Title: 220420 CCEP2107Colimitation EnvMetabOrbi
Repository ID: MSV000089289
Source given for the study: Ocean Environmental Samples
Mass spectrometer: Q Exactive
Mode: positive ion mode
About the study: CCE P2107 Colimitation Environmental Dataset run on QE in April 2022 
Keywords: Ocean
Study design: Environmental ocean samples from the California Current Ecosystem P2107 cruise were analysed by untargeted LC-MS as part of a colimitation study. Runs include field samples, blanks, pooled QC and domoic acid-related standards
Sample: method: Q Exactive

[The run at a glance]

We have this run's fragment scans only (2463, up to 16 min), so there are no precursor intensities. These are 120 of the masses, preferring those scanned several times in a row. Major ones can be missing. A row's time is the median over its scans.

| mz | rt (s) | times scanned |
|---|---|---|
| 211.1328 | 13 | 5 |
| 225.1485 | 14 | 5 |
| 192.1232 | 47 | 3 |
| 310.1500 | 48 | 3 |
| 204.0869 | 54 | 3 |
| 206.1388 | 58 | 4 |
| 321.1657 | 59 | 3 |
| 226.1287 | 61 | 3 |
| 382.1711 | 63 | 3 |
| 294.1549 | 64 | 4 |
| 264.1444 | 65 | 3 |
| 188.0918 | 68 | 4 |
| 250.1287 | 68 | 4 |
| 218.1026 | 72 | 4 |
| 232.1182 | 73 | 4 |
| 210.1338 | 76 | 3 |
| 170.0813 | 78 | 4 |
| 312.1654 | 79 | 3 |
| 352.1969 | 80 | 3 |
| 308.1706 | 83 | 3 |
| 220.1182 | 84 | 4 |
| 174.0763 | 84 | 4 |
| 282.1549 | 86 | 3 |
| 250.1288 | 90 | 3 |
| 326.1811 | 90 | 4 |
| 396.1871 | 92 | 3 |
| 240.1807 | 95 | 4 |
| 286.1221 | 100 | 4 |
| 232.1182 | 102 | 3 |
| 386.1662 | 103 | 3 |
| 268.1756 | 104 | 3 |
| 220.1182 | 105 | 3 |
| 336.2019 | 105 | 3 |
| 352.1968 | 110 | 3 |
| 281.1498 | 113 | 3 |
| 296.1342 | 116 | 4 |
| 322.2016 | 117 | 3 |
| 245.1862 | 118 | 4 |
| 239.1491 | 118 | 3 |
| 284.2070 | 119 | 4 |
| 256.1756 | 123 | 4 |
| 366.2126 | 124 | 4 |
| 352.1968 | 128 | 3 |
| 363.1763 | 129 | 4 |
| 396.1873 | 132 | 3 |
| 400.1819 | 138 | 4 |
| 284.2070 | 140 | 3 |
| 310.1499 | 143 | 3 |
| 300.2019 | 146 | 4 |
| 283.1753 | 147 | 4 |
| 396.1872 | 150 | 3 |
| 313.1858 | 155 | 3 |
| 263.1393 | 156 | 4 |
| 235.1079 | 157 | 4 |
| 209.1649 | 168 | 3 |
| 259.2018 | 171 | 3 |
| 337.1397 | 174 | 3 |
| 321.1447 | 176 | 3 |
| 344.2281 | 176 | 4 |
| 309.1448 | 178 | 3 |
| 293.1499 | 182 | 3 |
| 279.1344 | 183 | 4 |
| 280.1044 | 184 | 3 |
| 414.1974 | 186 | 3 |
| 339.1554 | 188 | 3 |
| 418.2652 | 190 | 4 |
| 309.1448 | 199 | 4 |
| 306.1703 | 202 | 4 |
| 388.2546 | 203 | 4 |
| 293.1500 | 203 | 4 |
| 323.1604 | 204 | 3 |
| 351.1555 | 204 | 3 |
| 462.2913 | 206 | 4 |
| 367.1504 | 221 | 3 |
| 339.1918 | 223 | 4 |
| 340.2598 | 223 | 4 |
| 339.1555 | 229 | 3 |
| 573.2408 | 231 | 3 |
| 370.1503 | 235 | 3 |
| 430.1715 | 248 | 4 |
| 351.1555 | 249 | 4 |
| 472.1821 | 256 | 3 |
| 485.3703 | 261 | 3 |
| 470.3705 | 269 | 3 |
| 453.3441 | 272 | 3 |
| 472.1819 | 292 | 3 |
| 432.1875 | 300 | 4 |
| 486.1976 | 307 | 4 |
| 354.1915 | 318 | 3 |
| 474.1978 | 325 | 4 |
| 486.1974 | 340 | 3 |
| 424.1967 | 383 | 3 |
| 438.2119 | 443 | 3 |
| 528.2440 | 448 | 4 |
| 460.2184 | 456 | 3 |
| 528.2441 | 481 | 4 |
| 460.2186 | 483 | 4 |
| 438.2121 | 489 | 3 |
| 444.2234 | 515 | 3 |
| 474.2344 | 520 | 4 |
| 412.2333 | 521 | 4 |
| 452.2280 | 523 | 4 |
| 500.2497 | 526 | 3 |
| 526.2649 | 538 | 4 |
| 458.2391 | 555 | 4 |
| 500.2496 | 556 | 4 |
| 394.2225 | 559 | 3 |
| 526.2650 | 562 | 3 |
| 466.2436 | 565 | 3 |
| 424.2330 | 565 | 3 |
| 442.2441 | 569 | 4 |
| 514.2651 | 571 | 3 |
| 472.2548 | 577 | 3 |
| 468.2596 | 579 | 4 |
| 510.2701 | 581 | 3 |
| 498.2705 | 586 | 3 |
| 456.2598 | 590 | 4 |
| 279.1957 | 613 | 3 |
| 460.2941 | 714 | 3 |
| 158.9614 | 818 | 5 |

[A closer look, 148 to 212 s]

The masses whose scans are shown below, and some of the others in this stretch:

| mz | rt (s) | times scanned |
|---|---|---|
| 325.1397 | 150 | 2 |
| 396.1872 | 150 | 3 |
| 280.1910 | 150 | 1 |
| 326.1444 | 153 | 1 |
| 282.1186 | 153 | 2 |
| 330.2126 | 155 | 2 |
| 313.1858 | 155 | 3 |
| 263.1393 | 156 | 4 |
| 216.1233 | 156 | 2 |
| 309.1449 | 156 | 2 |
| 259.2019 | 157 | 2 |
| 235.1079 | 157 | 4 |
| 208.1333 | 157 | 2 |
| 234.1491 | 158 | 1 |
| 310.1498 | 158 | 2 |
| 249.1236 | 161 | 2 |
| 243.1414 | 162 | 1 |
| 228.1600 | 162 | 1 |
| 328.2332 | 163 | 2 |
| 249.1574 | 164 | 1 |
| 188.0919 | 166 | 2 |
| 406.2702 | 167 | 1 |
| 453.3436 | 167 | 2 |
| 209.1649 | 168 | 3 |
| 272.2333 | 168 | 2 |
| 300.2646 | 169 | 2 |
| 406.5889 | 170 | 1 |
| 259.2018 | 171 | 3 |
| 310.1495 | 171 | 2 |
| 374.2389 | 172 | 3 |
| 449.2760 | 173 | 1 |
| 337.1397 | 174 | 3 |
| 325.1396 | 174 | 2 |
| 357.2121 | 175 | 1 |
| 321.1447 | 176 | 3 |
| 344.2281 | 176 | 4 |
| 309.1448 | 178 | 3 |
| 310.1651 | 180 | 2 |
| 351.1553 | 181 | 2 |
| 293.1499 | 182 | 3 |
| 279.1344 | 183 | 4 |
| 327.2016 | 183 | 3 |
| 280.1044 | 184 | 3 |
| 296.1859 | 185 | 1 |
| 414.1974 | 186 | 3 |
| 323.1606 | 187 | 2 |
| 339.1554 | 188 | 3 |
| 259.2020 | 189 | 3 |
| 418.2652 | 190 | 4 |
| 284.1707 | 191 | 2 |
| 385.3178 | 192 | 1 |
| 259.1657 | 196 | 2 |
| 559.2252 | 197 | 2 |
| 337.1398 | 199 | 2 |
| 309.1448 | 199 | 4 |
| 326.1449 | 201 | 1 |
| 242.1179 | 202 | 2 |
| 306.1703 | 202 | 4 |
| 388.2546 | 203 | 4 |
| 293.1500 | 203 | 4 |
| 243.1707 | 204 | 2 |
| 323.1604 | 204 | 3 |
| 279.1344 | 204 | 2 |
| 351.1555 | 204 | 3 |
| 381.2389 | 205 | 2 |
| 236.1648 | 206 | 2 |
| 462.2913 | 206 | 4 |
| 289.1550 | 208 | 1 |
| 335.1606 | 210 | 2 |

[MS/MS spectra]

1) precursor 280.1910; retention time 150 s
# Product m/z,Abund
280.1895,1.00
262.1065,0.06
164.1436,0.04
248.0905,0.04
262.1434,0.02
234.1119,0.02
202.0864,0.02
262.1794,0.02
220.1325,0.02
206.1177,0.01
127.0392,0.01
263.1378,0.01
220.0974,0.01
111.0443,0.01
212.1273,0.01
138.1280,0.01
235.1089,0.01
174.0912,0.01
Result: Reads as calcium adduct ion (CaC10H30N3O3+).

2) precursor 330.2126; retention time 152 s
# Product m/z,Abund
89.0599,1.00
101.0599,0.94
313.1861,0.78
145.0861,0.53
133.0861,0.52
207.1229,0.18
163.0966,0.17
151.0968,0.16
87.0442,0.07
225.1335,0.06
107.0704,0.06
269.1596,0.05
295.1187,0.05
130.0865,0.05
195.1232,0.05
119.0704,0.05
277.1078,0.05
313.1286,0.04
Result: Likely formula C13H28O8 ([M+NH4]+, ion C13H32NO8+). Likely class: Glycerolipids.
Chance of each structure for C13H28O8 [M+NH4]+:
7% OCCOCCOCCOCC(O)COCCOCCO (in silico)
4% OCCOCCOCCOCCOCC(O)COCCO (in silico)
3% pentaerythritol ethoxylate (3/4 EO/OH), OCCOCC(COCCO)(COCCO)COCCO
86% other
Peak formulas, by exact mass:
m/z 87.0442 C4H7O2+
m/z 89.0599 C4H9O2+
m/z 101.0599 C5H9O2+
m/z 107.0704 C4H11O3+
m/z 119.0704 C5H11O3+
m/z 133.0861 C6H13O3+
m/z 145.0861 C7H13O3+
m/z 151.0968 C6H15O4+
m/z 163.0966 C7H15O4+
m/z 195.1232 C8H19O5+
m/z 225.1335 C9H21O6+
m/z 269.1596 C11H25O7+
m/z 313.1861 C13H29O8+

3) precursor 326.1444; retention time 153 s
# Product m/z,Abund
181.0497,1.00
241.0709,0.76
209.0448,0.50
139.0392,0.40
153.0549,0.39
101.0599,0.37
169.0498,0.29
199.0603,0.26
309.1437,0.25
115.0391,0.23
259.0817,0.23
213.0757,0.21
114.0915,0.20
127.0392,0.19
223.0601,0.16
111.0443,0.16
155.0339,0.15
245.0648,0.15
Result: The ion is C12H24NO9+.
Peak formulas, by exact mass:
m/z 101.0599 C5H9O2+
m/z 111.0443 C6H7O2+
m/z 115.0391 C5H7O3+
m/z 127.0392 C6H7O3+
m/z 139.0392 C7H7O3+
m/z 153.0549 C8H9O3+
m/z 155.0339 C7H7O4+
m/z 169.0498 C8H9O4+
m/z 181.0497 C9H9O4+
m/z 199.0603 C9H11O5+
m/z 209.0448 C10H9O5+
m/z 213.0757 C10H13O5+
m/z 223.0601 C11H11O5+
m/z 241.0709 C11H13O6+
m/z 245.0648 C10H13O7+
m/z 259.0817 C11H15O7+

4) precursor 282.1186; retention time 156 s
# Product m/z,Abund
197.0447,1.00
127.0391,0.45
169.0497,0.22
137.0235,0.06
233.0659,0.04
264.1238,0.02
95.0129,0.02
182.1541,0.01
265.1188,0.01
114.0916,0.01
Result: Likely formula C10H16O8 ([M+NH4]+, ion C10H20NO8+).
Peak formulas, by exact mass:
m/z 127.0391 C6H7O3+
m/z 137.0235 C7H5O3+
m/z 169.0497 C8H9O4+
m/z 197.0447 C9H9O5+

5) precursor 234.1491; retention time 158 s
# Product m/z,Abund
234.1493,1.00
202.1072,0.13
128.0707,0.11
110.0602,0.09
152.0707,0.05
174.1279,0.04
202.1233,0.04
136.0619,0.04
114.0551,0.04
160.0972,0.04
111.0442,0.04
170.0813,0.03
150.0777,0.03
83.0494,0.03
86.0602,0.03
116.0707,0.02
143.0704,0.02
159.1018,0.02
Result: The ion is C14H20NO2+.
Peak formulas, by exact mass:
m/z 83.0494 C5H7O+
m/z 86.0602 C4H8NO+
m/z 110.0602 C6H8NO+
m/z 111.0442 C6H7O2+
m/z 114.0551 C5H8NO2+
m/z 116.0707 C5H10NO2+
m/z 128.0707 C6H10NO2+
m/z 152.0707 C8H10NO2+
m/z 174.1279 C12H16N+
m/z 202.1233 C13H16NO+
m/z 234.1493 precursor

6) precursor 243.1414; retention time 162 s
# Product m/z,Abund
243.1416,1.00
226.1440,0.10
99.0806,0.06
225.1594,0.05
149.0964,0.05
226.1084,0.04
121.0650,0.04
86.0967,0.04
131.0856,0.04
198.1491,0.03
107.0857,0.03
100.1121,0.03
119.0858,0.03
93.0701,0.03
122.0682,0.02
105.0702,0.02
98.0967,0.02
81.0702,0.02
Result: Fragments with one fitting formula: 107.0857 C8H11+, 99.0806 C6H11O+, 93.0701 C7H9+, 86.0967 C5H12N+, 81.0702 C6H9+. No confident formula. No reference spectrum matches.

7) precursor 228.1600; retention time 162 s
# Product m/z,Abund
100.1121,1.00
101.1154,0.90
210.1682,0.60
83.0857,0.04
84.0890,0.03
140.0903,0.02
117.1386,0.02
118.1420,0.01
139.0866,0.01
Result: The ion is C12H22NO3+. This ion alone may not settle the call.

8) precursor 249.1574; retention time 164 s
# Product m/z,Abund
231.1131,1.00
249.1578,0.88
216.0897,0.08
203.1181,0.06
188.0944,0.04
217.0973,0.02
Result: The ion is C12H22N2NaO2+. This ion alone may not settle the call.

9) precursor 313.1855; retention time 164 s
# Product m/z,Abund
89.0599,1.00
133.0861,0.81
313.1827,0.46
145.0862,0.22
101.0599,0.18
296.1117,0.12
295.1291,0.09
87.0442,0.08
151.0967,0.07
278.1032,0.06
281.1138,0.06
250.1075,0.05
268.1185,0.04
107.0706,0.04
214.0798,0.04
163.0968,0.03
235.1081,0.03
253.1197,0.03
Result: This mass peaks at the same time as that of scan 2, and the two masses fit one molecule, C13H28O8, as [M+NH4]+ there and [M+H]+ here. So this ion is probably C13H29O8+.
Peak formulas, by exact mass:
m/z 87.0442 C4H7O2+
m/z 89.0599 C4H9O2+
m/z 101.0599 C5H9O2+
m/z 133.0861 C6H13O3+
m/z 145.0862 C7H13O3+
m/z 151.0967 C6H15O4+
m/z 313.1827 precursor

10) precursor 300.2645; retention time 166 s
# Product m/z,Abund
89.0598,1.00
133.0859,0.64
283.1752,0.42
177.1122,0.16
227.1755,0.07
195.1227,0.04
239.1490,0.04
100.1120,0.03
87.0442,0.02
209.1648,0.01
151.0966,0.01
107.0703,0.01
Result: Fragments with one fitting formula: 89.0598 C4H9O2+. No confident formula. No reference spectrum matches.

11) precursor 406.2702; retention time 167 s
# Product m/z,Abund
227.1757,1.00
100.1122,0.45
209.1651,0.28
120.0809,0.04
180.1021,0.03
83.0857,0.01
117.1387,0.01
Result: Likely formula C22H35N3O4 ([M+H]+, ion C22H36N3O4+). Likely class: Carboxylic acids and derivatives.
Peak formulas, by exact mass:
m/z 100.1122 C6H14N+
m/z 120.0809 C8H10N+
m/z 209.1651 C12H21N2O+
m/z 227.1757 C12H23N2O2+

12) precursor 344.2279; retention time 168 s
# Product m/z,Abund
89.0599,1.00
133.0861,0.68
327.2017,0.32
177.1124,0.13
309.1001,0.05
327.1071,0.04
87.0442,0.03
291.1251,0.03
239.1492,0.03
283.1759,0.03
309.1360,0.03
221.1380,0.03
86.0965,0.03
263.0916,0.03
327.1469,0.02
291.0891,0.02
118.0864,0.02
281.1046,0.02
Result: Likely heptaethylene glycol, OCCOCCOCCOCCOCCOCCOCCO or a close isomer (C14H30O8, [M+NH4]+).
Chance of each structure for C14H30O8 [M+NH4]+:
15% heptaethylene glycol, OCCOCCOCCOCCOCCOCCOCCO
85% other
Peak formulas, by exact mass:
m/z 89.0599 C4H9O2+
m/z 133.0861 C6H13O3+
m/z 177.1124 C8H17O4+
m/z 327.2017 C14H31O8+

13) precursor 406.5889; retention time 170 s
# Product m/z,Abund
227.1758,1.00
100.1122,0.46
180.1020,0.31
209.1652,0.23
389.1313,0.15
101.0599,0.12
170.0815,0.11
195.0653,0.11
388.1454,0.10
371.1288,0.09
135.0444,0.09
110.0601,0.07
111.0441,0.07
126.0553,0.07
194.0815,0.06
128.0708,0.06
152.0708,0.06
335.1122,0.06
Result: Fragments with one fitting formula: 170.0815 C8H12NO3+, 152.0708 C8H10NO2+, 128.0708 C6H10NO2+, 126.0553 C6H8NO2+, 111.0441 C6H7O2+, 110.0601 C6H8NO+, 101.0599 C5H9O2+, 100.1122 C6H14N+. No confident formula. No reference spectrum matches.

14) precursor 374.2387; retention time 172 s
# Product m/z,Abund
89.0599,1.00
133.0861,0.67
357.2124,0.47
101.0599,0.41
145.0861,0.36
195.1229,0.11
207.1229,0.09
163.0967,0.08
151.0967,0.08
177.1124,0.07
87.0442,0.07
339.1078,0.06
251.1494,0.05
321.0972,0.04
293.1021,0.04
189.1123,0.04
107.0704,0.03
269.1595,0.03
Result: Likely formula C15H32O9 ([M+NH4]+, ion C15H36NO9+). Likely class: Glycerolipids.
Peak formulas, by exact mass:
m/z 87.0442 C4H7O2+
m/z 89.0599 C4H9O2+
m/z 101.0599 C5H9O2+
m/z 133.0861 C6H13O3+
m/z 145.0861 C7H13O3+
m/z 151.0967 C6H15O4+
m/z 163.0967 C7H15O4+
m/z 177.1124 C8H17O4+
m/z 195.1229 C8H19O5+
m/z 357.2124 C15H33O9+

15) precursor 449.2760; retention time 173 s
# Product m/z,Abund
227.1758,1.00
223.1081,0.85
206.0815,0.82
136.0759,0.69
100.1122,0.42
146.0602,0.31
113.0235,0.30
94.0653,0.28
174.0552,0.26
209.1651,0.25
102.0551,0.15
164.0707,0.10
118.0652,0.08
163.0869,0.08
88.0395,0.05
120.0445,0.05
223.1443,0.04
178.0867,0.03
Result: Ion formula probably C23H37N4O5+.
Chance of each structure for C23H36N4O5 [M+H]+:
10% N-Acetyl-leu-leu-tyr-amide, CC(=O)NC(CC(C)C)C(=O)NC(CC(C)C)C(=O)NC(Cc1ccc(O)cc1)C(N)=O
90% other
Peak formulas, by exact mass:
m/z 88.0395 C3H6NO2+
m/z 94.0653 C6H8N+
m/z 100.1122 C6H14N+
m/z 102.0551 C4H8NO2+
m/z 113.0235 C5H5O3+
m/z 118.0652 C8H8N+
m/z 120.0445 C7H6NO+
m/z 136.0759 C8H10NO+
m/z 146.0602 C9H8NO+
m/z 163.0869 C9H11N2O+
m/z 164.0707 C9H10NO2+
m/z 174.0552 C10H8NO2+
m/z 206.0815 C11H12NO3+
m/z 209.1651 C12H21N2O+
m/z 223.1081 C11H15N2O3+
m/z 223.1443 C12H19N2O2+
m/z 227.1758 C12H23N2O2+

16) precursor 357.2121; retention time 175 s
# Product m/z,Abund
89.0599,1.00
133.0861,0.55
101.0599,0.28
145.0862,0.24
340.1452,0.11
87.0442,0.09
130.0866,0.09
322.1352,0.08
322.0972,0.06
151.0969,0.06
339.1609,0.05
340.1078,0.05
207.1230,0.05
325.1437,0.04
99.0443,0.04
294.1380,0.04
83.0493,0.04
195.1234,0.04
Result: Elutes with scan 14, and the two masses fit one molecule, C15H32O9, as [M+NH4]+ there and [M+H]+ here. Without that clue: Fragments with one fitting formula: 151.0969 C6H15O4+, 145.0862 C7H13O3+, 133.0861 C6H13O3+, 130.0866 C6H12NO2+, 101.0599 C5H9O2+, 89.0599 C4H9O2+, 87.0442 C4H7O2+. Formula candidates: C15H33O9+ 0.50. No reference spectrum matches.

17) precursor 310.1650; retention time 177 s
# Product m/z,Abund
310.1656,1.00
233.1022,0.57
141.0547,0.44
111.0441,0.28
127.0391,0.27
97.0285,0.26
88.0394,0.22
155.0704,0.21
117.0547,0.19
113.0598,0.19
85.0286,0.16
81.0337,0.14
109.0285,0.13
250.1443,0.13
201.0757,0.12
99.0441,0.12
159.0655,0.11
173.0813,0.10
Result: The ion is C16H24NO5+.
Peak formulas, by exact mass:
m/z 81.0337 C5H5O+
m/z 85.0286 C4H5O2+
m/z 88.0394 C3H6NO2+
m/z 97.0285 C5H5O2+
m/z 99.0441 C5H7O2+
m/z 109.0285 C6H5O2+
m/z 111.0441 C6H7O2+
m/z 113.0598 C6H9O2+
m/z 117.0547 C5H9O3+
m/z 127.0391 C6H7O3+
m/z 141.0547 C7H9O3+
m/z 155.0704 C8H11O3+
m/z 159.0655 C7H11O4+
m/z 173.0813 C8H13O4+
m/z 201.0757 C9H13O5+
m/z 250.1443 C14H20NO3+
m/z 310.1656 precursor

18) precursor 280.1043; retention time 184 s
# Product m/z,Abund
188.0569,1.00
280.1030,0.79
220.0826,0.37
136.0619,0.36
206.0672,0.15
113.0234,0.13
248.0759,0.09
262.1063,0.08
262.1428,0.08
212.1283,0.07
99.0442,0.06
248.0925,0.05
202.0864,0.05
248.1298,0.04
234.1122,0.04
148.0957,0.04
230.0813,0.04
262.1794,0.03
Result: Likely formula C11H13N5O4 ([M+H]+, ion C11H14N5O4+). Likely class: Carboxylic acids and derivatives.
Chance of each structure for C11H13N5O4 [M+H]+:
17% COC(=O)CC(Nc1ncnc2nc[nH]c12)C(=O)OC (in silico)
83% other
Peak formulas, by exact mass:
m/z 99.0442 C5H7O2+
m/z 113.0234 C5H5O3+
m/z 136.0619 C5H6N5+
m/z 188.0569 C8H6N5O+
m/z 206.0672 C8H8N5O2+
m/z 220.0826 C9H10N5O2+
m/z 280.1030 precursor

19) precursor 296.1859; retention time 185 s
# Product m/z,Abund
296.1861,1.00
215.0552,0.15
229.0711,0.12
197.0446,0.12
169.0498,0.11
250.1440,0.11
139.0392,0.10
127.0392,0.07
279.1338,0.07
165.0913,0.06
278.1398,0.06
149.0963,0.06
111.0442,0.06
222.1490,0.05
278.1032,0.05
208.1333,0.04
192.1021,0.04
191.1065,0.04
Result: Ion formula probably C16H26NO4+. This spectrum alone may not be enough to confirm it.
Peak formulas, by exact mass:
m/z 111.0442 C6H7O2+
m/z 127.0392 C6H7O3+
m/z 139.0392 C7H7O3+
m/z 149.0963 C10H13O+
m/z 165.0913 C10H13O2+
m/z 169.0498 C8H9O4+
m/z 191.1065 C12H15O2+
m/z 192.1021 C11H14NO2+
m/z 208.1333 C12H18NO2+
m/z 222.1490 C13H20NO2+
m/z 250.1440 C14H20NO3+
m/z 296.1861 precursor

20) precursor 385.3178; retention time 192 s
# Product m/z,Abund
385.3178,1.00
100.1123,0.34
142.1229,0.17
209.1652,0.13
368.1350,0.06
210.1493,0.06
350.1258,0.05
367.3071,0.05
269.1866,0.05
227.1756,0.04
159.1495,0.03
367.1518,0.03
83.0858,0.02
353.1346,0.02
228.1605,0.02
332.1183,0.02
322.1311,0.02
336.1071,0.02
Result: Likely formula C20H40N4O3 ([M+H]+, ion C20H41N4O3+).
Chance of each structure for C20H40N4O3 [M+H]+:
19% CC(=O)NCCCCCCNC(=O)CCCCC(=O)NCCCCCCN (in silico)
81% other
Peak formulas, by exact mass:
m/z 83.0858 C6H11+
m/z 100.1123 C6H14N+
m/z 142.1229 C8H16NO+
m/z 159.1495 C8H19N2O+
m/z 209.1652 C12H21N2O+
m/z 210.1493 C12H20NO2+
m/z 227.1756 C12H23N2O2+
m/z 228.1605 C12H22NO3+
m/z 269.1866 C14H25N2O3+
m/z 367.3071 C20H39N4O2+
m/z 385.3178 precursor

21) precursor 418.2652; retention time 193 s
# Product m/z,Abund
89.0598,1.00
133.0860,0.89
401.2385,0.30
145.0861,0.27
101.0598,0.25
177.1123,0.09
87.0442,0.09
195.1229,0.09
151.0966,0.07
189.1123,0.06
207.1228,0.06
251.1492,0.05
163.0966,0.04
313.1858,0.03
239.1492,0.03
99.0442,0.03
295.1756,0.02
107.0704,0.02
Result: Likely formula C17H36O10 ([M+NH4]+, ion C17H40NO10+). Likely class: Glycerolipids.
Chance of each structure for C17H36O10 [M+NH4]+:
8% OCCOCCOCCOCCOCCOCC(O)COCCOCCO (in silico)
7% OCCOCCOCCOCCOCC(O)COCCOCCOCCO (in silico)
85% other
Peak formulas, by exact mass:
m/z 87.0442 C4H7O2+
m/z 89.0598 C4H9O2+
m/z 101.0598 C5H9O2+
m/z 133.0860 C6H13O3+
m/z 145.0861 C7H13O3+
m/z 151.0966 C6H15O4+
m/z 177.1123 C8H17O4+
m/z 189.1123 C9H17O4+
m/z 195.1229 C8H19O5+
m/z 207.1228 C9H19O5+
m/z 401.2385 C17H37O10+

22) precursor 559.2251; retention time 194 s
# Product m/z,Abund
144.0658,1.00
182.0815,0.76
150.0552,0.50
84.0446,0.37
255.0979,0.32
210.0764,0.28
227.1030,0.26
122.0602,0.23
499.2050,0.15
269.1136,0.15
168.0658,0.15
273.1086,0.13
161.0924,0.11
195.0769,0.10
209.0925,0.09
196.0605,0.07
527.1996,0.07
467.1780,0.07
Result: Likely formula C23H34N4O12 ([M+H]+, ion C23H35N4O12+).
Peak formulas, by exact mass:
m/z 84.0446 C4H6NO+
m/z 122.0602 C7H8NO+
m/z 144.0658 C6H10NO3+
m/z 150.0552 C8H8NO2+
m/z 161.0924 C6H13N2O3+
m/z 168.0658 C8H10NO3+
m/z 182.0815 C9H12NO3+
m/z 195.0769 C9H11N2O3+
m/z 196.0605 C9H10NO4+
m/z 209.0925 C10H13N2O3+
m/z 210.0764 C10H12NO4+
m/z 227.1030 C10H15N2O4+
m/z 255.0979 C11H15N2O5+
m/z 269.1136 C12H17N2O5+
m/z 273.1086 C11H17N2O6+
m/z 467.1780 C20H27N4O9+
m/z 499.2050 C21H31N4O10+
m/z 527.1996 C22H31N4O11+

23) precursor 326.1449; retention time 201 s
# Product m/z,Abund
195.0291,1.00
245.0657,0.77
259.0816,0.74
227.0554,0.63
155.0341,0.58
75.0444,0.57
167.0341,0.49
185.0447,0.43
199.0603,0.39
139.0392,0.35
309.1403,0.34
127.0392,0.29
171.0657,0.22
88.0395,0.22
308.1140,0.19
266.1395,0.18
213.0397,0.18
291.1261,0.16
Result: The ion is C12H24NO9+.
Peak formulas, by exact mass:
m/z 75.0444 C3H7O2+
m/z 127.0392 C6H7O3+
m/z 139.0392 C7H7O3+
m/z 155.0341 C7H7O4+
m/z 167.0341 C8H7O4+
m/z 171.0657 C8H11O4+
m/z 195.0291 C9H7O5+
m/z 199.0603 C9H11O5+
m/z 213.0397 C9H9O6+
m/z 227.0554 C10H11O6+
m/z 245.0657 C10H13O7+
m/z 259.0816 C11H15O7+

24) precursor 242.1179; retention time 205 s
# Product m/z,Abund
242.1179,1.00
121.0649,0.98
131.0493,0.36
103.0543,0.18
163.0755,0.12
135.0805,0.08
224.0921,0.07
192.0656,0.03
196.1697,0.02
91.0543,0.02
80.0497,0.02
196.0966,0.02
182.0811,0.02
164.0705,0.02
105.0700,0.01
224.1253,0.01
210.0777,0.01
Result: Likely formula C15H16NO2 ([M]+, ion C15H16NO2+).
Chance of each structure for C15H16NO2 [M]+:
16% methyl 3-phenyl-2-pyridin-1-ium-1-ylpropanoate, COC(=O)C(Cc1ccccc1)[n+]1ccccc1
84% other
Peak formulas, by exact mass:
m/z 103.0543 C8H7+
m/z 121.0649 C8H9O+
m/z 131.0493 C9H7O+
m/z 135.0805 C9H11O+
m/z 163.0755 C10H11O2+
m/z 242.1179 precursor

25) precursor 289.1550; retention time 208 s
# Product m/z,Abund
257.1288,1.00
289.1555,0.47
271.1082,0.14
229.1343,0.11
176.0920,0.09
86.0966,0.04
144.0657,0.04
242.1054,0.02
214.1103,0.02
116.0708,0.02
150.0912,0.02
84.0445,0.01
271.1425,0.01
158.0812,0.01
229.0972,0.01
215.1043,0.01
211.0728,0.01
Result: The ion is C16H21N2O3+.
Peak formulas, by exact mass:
m/z 86.0966 C5H12N+
m/z 144.0657 C6H10NO3+
m/z 229.1343 C14H17N2O+
m/z 257.1288 C15H17N2O2+
m/z 289.1555 precursor

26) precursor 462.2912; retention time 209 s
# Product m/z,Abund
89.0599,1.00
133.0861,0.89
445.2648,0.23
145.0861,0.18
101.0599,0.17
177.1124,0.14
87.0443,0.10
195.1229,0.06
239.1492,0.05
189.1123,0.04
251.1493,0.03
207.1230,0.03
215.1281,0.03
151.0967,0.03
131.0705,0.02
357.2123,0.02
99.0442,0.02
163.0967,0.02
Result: Likely formula C19H40O11 ([M+NH4]+, ion C19H44NO11+).
Chance of each structure for C19H40O11 [M+NH4]+:
8% OCCOCCOCCOCCOCCOCCOCCOCCOCC(O)CO (in silico)
3% OCCOCCOCCOCCOCCOCCOCCOCCOCCOCO
89% other
Peak formulas, by exact mass:
m/z 87.0443 C4H7O2+
m/z 89.0599 C4H9O2+
m/z 101.0599 C5H9O2+
m/z 133.0861 C6H13O3+
m/z 145.0861 C7H13O3+
m/z 177.1124 C8H17O4+
m/z 189.1123 C9H17O4+
m/z 195.1229 C8H19O5+
m/z 239.1492 C10H23O6+
m/z 445.2648 C19H41O11+

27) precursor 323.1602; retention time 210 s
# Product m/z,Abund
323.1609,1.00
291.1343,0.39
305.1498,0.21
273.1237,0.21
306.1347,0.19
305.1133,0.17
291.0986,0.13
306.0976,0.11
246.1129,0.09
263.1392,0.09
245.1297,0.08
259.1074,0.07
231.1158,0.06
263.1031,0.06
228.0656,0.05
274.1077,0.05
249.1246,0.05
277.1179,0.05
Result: Ion formula probably C16H23N2O5+.
Peak formulas, by exact mass:
m/z 228.0656 C13H10NO3+
m/z 246.1129 C14H16NO3+
m/z 249.1246 C13H17N2O3+
m/z 259.1074 C14H15N2O3+
m/z 263.1031 C13H15N2O4+
m/z 263.1392 C14H19N2O3+
m/z 273.1237 C15H17N2O3+
m/z 274.1077 C15H16NO4+
m/z 277.1179 C14H17N2O4+
m/z 291.1343 C15H19N2O4+
m/z 305.1498 C16H21N2O4+
m/z 306.1347 C16H20NO5+
m/z 323.1609 precursor

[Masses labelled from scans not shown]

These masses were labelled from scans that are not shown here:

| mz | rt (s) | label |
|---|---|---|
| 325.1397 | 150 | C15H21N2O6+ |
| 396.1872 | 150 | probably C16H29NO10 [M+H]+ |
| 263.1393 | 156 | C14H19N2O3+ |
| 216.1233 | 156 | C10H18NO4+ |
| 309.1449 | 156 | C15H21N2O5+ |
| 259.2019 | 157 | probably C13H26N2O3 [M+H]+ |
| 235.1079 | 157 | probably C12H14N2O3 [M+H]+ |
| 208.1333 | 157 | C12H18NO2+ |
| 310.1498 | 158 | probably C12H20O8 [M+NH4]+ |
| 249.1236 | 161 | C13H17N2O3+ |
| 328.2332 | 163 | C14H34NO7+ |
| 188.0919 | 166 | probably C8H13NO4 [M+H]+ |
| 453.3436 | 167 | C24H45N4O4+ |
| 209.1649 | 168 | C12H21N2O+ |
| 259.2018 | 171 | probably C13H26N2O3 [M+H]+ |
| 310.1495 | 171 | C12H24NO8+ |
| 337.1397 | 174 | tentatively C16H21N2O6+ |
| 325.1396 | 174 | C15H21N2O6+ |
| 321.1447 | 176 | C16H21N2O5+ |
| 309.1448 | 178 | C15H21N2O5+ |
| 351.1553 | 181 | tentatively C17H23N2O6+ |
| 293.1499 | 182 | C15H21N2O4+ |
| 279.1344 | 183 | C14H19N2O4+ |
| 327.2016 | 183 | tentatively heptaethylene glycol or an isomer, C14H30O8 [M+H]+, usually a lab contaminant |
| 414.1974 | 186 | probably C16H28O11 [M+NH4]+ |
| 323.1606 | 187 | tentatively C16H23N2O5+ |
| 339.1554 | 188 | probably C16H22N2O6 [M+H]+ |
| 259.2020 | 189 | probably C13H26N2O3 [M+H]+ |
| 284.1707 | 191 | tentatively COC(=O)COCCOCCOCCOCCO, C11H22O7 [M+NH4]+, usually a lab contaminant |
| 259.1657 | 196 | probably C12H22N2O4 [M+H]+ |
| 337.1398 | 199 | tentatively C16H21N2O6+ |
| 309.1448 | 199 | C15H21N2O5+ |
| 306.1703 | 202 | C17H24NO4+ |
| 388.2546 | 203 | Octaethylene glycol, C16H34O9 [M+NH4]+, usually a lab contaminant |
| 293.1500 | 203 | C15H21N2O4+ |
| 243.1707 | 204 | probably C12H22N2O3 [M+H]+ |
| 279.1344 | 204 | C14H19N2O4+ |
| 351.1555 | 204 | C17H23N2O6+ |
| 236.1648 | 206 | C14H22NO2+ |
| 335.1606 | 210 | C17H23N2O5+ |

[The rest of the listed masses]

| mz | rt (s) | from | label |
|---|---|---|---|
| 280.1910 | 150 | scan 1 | probably a calcium adduct ion |
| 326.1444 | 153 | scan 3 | C12H24NO9+ |
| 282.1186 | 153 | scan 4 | probably C10H16O8 [M+NH4]+ |
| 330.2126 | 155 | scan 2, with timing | probably [M+NH4]+ of the molecule that gives 313.1858 (C13H28O8) |
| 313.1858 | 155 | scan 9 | probably C13H28O8 [M+H]+ |
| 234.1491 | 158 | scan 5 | C14H20NO2+ |
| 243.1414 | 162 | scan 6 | unassigned |
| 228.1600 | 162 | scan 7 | probably C12H22NO3+ |
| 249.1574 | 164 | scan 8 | probably C12H22N2NaO2+ |
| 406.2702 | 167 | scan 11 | probably C22H35N3O4 [M+H]+ |
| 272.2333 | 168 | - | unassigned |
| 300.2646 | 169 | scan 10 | unassigned |
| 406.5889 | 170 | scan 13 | unassigned |
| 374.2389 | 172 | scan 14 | probably C15H32O9 [M+NH4]+, in a PEG-type series, so probably a contaminant |
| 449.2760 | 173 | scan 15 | tentatively C23H37N4O5+ |
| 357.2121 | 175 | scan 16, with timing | probably [M+H]+ of the molecule that gives 374.2389 (C15H32O9), in a PEG-type series, so probably a contaminant |
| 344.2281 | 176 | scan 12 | likely heptaethylene glycol or an isomer, C14H30O8 [M+NH4]+, usually a lab contaminant |
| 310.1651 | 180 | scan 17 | C16H24NO5+ |
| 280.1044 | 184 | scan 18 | probably C11H13N5O4 [M+H]+ |
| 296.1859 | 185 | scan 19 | tentatively C16H26NO4+ |
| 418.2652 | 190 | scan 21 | probably C17H36O10 [M+NH4]+, in a PEG-type series, so probably a contaminant |
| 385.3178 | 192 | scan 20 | probably C20H40N4O3 [M+H]+ |
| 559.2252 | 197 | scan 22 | probably C23H34N4O12 [M+H]+ |
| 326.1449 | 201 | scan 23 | C12H24NO9+ |
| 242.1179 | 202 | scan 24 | probably C15H16NO2 [M]+ |
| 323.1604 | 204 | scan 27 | tentatively C16H23N2O5+ |
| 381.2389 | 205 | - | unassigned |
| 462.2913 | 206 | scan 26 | probably C19H40O11 [M+NH4]+, in a PEG-type series, so probably a contaminant |
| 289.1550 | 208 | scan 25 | C16H21N2O3+ |

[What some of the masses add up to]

- At 155 s, 2 masses probably come from one molecule, C13H28O8: 313.1858 [M+H]+ and 330.2126 [M+NH4]+.
- At 172 s, 2 masses probably come from one molecule, C15H32O9, in a PEG-type series, so probably a contaminant: 374.2389 [M+NH4]+ and 357.2121 [M+H]+.